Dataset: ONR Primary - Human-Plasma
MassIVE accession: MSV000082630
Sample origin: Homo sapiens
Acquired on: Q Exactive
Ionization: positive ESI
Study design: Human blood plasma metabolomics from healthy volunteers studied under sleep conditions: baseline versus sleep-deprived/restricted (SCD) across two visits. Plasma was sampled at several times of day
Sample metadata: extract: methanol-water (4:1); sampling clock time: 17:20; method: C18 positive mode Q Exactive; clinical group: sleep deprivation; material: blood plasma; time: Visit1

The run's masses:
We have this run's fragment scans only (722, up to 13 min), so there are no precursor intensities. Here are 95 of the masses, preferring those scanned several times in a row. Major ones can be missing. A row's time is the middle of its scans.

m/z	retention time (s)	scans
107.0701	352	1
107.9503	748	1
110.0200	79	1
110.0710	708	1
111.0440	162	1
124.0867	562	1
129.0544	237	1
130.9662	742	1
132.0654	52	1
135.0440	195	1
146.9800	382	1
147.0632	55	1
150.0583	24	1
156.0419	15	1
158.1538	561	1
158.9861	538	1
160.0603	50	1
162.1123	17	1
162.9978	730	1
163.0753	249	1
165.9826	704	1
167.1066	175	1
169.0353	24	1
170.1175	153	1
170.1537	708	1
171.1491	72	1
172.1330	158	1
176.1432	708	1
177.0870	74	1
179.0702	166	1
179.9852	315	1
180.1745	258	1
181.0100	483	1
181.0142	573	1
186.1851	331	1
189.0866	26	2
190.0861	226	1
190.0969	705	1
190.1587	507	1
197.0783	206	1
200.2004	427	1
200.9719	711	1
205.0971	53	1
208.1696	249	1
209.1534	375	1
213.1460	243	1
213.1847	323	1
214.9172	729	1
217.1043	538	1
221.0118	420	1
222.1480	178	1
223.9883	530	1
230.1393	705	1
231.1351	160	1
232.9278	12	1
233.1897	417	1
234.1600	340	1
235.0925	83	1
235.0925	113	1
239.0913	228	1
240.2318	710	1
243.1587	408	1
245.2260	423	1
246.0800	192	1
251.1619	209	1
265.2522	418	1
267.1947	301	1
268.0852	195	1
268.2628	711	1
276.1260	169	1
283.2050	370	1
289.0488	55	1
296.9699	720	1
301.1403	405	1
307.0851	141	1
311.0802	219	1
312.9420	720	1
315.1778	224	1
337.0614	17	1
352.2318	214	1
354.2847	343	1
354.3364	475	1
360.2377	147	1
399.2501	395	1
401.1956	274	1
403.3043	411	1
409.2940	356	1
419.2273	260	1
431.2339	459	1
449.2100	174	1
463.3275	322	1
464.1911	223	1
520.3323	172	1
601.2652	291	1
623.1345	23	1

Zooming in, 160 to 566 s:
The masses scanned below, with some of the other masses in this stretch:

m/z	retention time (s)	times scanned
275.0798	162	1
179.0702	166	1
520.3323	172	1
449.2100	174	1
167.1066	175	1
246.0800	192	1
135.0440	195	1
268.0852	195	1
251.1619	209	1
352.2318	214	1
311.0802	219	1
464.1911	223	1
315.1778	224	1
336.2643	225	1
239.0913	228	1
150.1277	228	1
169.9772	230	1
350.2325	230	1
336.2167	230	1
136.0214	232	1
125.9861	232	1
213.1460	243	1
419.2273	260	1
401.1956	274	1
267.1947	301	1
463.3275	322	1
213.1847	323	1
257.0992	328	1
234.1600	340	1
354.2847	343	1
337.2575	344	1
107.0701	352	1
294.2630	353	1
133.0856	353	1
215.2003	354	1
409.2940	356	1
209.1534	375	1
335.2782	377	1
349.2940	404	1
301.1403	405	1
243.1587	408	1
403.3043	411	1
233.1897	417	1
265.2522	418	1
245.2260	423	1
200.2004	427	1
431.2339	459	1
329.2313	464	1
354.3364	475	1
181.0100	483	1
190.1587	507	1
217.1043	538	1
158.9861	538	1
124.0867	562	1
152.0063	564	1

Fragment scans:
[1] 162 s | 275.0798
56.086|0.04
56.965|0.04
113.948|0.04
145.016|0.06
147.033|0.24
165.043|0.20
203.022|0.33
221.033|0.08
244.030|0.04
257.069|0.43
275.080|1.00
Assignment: Reads as calcium adduct ion (CaC10H19O6+). Estimated probability 0.74.

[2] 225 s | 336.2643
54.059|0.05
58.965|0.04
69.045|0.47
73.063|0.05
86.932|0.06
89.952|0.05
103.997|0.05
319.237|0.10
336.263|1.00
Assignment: C19H34N3O2+; most likely C19H33N3O2 as [M+H]+. No structure assigned. This scan alone may not settle the call. Estimated probability 0.72.
Peak formulas, by exact mass: 69.045 = C3H5N2+; 319.237 = C19H31N2O2+; 336.263 = C19H34N3O2+ (precursor)

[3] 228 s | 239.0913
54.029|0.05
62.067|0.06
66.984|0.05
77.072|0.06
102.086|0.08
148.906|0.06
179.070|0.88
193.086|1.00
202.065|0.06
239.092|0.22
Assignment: C12H15O5+; most likely C12H14O5 as [M+H]+. No structure assigned. Estimated probability 0.78.
Possible structures for C12H14O5 [M+H]+ (probability): 0.29 3-(4-methoxyphenyl)pentanedioic acid, COc1ccc(C(CC(=O)O)CC(=O)O)cc1; 0.10 3-(6-hydroxy-2,3-dihydro-1,4-benzodioxin-7-yl)butanoic acid, CC(CC(=O)O)c1cc2c(cc1O)OCCO2; 0.09 3-carboxy-4-methyl-5-propylene-2-furanpropanoic acid, CC=Cc1oc(CCC(=O)O)c(C(=O)O)c1C; 0.07 COc1cc2c(cc1CCC(=O)O)OCCO2; 0.04 COc1cc(CCC(=O)O)cc2c1OCCO2; 0.41 not listed
Peak formulas, by exact mass: 179.070 = C10H11O3+; 193.086 = C11H13O3+; 239.092 = C12H15O5+ (precursor)

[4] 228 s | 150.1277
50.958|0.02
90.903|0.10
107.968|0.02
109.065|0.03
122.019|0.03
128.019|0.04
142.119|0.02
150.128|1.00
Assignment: Tentative composition C10H16N+.

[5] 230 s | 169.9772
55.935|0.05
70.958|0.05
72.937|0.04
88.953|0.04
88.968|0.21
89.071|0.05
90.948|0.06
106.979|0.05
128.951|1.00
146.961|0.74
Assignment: Likely inorganic or metal-containing ion. Estimated probability 0.80.

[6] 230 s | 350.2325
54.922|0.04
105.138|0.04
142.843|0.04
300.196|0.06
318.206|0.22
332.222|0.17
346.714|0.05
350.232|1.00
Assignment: C20H32NO4+; most likely C20H31NO4 as [M+H]+. No structure assigned. Estimated probability 0.85.
Peak formulas, by exact mass: 300.196 = C19H26NO2+; 318.206 = C19H28NO3+; 332.222 = C20H30NO3+; 350.232 = C20H32NO4+ (precursor)

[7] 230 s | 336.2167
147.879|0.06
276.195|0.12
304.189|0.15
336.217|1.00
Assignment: C19H30NO4+; most likely C19H29NO4 as [M+H]+. No structure assigned.

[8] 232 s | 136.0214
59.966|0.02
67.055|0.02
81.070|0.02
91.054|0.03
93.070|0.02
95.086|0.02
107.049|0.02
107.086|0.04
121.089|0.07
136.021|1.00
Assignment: Unknown.

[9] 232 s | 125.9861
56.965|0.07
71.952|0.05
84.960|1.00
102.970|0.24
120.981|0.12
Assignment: Reads as calcium adduct ion (CaC3H4NO2+). Estimated probability 0.65.

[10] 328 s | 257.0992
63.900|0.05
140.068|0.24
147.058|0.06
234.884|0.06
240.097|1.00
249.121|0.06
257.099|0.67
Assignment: Candidate ion formulas, none certain: C16H17OS+, score 0.16.

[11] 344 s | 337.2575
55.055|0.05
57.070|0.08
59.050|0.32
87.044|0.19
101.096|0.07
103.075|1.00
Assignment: C17H37O6+; most likely C17H36O6 as [M+H]+. No structure assigned. Estimated probability 0.79.
Possible structures for C17H36O6 [M+H]+ (probability): 0.47 CCCCOCCOCCOCOCCOCCOCCCC; 0.12 CC(C)COCCOCCOCOCCOCCOCC(C)C; 0.41 not listed
Peak formulas, by exact mass: 55.055 = C4H7+; 57.070 = C4H9+; 59.050 = C3H7O+; 87.044 = C4H7O2+; 101.096 = C6H13O+; 103.075 = C5H11O2+

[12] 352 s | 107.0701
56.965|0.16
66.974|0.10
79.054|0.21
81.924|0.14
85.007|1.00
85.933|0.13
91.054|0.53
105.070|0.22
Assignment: The ion is C4H11O3+. This scan alone may not settle the call. Much of the strong signal is not assigned to this ion.

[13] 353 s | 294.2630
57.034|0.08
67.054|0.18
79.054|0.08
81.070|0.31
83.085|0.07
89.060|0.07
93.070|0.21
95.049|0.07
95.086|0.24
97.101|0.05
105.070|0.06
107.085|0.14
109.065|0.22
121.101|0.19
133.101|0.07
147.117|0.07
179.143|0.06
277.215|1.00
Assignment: Tentative composition C15H36NO4+. Another ion of the same compound would help confirm this. Estimated probability 0.83.
Peak formulas, by exact mass: 57.034 = C3H5O+; 67.054 = C5H7+; 79.054 = C6H7+; 81.070 = C6H9+; 83.085 = C6H11+; 93.070 = C7H9+; 95.049 = C6H7O+; 95.086 = C7H11+; 97.101 = C7H13+; 105.070 = C8H9+; 107.085 = C8H11+; 109.065 = C7H9O+; 121.101 = C9H13+; 133.101 = C10H13+; 147.117 = C11H15+

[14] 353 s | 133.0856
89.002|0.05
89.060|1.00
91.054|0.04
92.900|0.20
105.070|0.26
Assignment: C6H13O3+; most likely C6H12O3 as [M+H]+. No structure assigned. Estimated probability 0.88.
Possible structures for C6H12O3 [M+H]+ (probability): 0.51 Paraldehyde, CC1OC(C)OC(C)O1; 0.19 9-Crown-3, C1COCCOCCO1; 0.30 not listed
Peak formulas, by exact mass: 89.060 = C4H9O2+

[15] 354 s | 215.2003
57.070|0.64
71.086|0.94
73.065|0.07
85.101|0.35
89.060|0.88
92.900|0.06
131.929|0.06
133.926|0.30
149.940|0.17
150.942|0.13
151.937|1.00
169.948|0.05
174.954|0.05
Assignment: C13H27O2+; most likely C13H26O2 as [M+H]+. No structure assigned. Estimated probability 0.86.
Possible structures (probability): 0.19 2-(2-nonoxyethoxy)ethanol, CCCCCCCCCOCCOCCO as [M+H-H2O]+; 0.03 nonyl butyrate, CCCCCCCCCOC(=O)CCC as [M+H]+; 0.78 not listed
Peak formulas, by exact mass: 57.070 = C4H9+; 71.086 = C5H11+; 73.065 = C4H9O+; 85.101 = C6H13+

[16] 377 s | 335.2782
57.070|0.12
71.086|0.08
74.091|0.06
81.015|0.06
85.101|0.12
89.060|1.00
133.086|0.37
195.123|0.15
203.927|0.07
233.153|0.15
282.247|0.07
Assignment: Tentatively 2-[2-[2-(2-decoxyethoxy)ethoxy]ethoxy]ethanol, CCCCCCCCCCOCCOCCOCCOCCO or a related isomer (C18H38O5, [M+H]+). Estimated probability 0.67.
Peak formulas, by exact mass: 57.070 = C4H9+; 71.086 = C5H11+; 85.101 = C6H13+; 195.123 = C8H19O5+

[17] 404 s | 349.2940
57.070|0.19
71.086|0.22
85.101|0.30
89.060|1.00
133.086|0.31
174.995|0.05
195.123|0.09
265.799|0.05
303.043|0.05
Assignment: [M+H]+ of C19H40O5; probably 2-[2-[2-(2-undecoxyethoxy)ethoxy]ethoxy]ethanol, CCCCCCCCCCCOCCOCCOCCOCCO or a near isomer. Estimated probability 0.71. Class: Organooxygen compounds.
Peak formulas, by exact mass: 57.070 = C4H9+; 71.086 = C5H11+; 85.101 = C6H13+; 195.123 = C8H19O5+

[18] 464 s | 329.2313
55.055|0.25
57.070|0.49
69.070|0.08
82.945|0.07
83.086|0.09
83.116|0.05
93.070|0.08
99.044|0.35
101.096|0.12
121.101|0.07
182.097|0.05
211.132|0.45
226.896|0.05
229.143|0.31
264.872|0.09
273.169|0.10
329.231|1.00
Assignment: Tentative composition C18H33O5+. Estimated probability 0.65.
Peak formulas, by exact mass: 55.055 = C4H7+; 57.070 = C4H9+; 69.070 = C5H9+; 83.086 = C6H11+; 93.070 = C7H9+; 99.044 = C5H7O2+; 101.096 = C6H13O+; 121.101 = C9H13+; 229.143 = C12H21O4+; 273.169 = C14H25O5+; 329.231 = C18H33O5+ (precursor)

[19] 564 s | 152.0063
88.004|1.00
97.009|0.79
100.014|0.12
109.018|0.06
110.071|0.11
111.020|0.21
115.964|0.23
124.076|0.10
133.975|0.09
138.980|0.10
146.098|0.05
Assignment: Not annotated.

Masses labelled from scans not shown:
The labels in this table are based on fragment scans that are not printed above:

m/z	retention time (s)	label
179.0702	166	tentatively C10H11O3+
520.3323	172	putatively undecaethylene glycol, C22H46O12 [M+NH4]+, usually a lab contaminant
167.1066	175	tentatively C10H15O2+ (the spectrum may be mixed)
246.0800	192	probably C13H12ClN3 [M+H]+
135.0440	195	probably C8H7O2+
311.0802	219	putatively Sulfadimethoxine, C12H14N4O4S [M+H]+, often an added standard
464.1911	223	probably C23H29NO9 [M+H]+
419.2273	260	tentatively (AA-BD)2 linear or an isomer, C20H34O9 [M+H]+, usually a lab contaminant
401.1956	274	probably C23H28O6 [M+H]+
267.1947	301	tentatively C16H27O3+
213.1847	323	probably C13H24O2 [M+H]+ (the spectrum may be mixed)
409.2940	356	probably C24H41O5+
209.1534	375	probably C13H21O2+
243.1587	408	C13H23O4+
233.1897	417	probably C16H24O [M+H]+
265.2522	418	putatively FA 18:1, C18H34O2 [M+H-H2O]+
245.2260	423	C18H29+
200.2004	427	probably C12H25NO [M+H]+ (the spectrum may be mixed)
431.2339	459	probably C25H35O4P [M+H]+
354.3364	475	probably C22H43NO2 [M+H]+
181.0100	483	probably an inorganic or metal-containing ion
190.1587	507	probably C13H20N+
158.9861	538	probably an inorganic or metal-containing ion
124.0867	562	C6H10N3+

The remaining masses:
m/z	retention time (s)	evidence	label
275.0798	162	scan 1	probably a calcium adduct ion
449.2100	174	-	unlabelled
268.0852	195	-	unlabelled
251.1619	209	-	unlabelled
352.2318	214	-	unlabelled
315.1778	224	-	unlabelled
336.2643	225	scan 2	probably C19H33N3O2 [M+H]+
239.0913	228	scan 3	probably C12H14O5 [M+H]+
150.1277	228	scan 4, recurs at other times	tentatively C10H16N+ (perhaps background, or a peak's tail)
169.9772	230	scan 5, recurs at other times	probably an inorganic or metal-containing ion (perhaps background, or a peak's tail)
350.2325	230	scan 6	probably C20H31NO4 [M+H]+
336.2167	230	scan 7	probably C19H29NO4 [M+H]+
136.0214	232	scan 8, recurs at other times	unlabelled (perhaps background, or a peak's tail)
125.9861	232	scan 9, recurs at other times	probably a calcium adduct ion (perhaps background, or a peak's tail)
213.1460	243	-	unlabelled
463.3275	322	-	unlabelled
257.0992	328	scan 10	unlabelled
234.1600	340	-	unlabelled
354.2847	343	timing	probably [M+NH4]+ of the molecule that gives 337.2575 (C17H36O6)
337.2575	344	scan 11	probably C17H36O6 [M+H]+
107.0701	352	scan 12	probably C4H11O3+ (the spectrum may be mixed)
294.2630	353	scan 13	tentatively C15H36NO4+
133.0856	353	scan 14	probably C6H12O3 [M+H]+
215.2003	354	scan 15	probably C13H26O2 [M+H]+
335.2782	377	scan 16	tentatively 2-[2-[2-(2-decoxyethoxy)ethoxy]ethoxy]ethanol or an isomer, C18H38O5 [M+H]+, usually a lab contaminant
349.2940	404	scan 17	likely 2-[2-[2-(2-undecoxyethoxy)ethoxy]ethoxy]ethanol or an isomer, C19H40O5 [M+H]+, usually a lab contaminant
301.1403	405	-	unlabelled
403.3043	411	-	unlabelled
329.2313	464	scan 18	tentatively C18H33O5+
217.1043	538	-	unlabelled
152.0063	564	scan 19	unlabelled

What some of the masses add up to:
- At 344 s, 2 masses probably come from one molecule, C17H36O6: 337.2575 [M+H]+ and 354.2847 [M+NH4]+.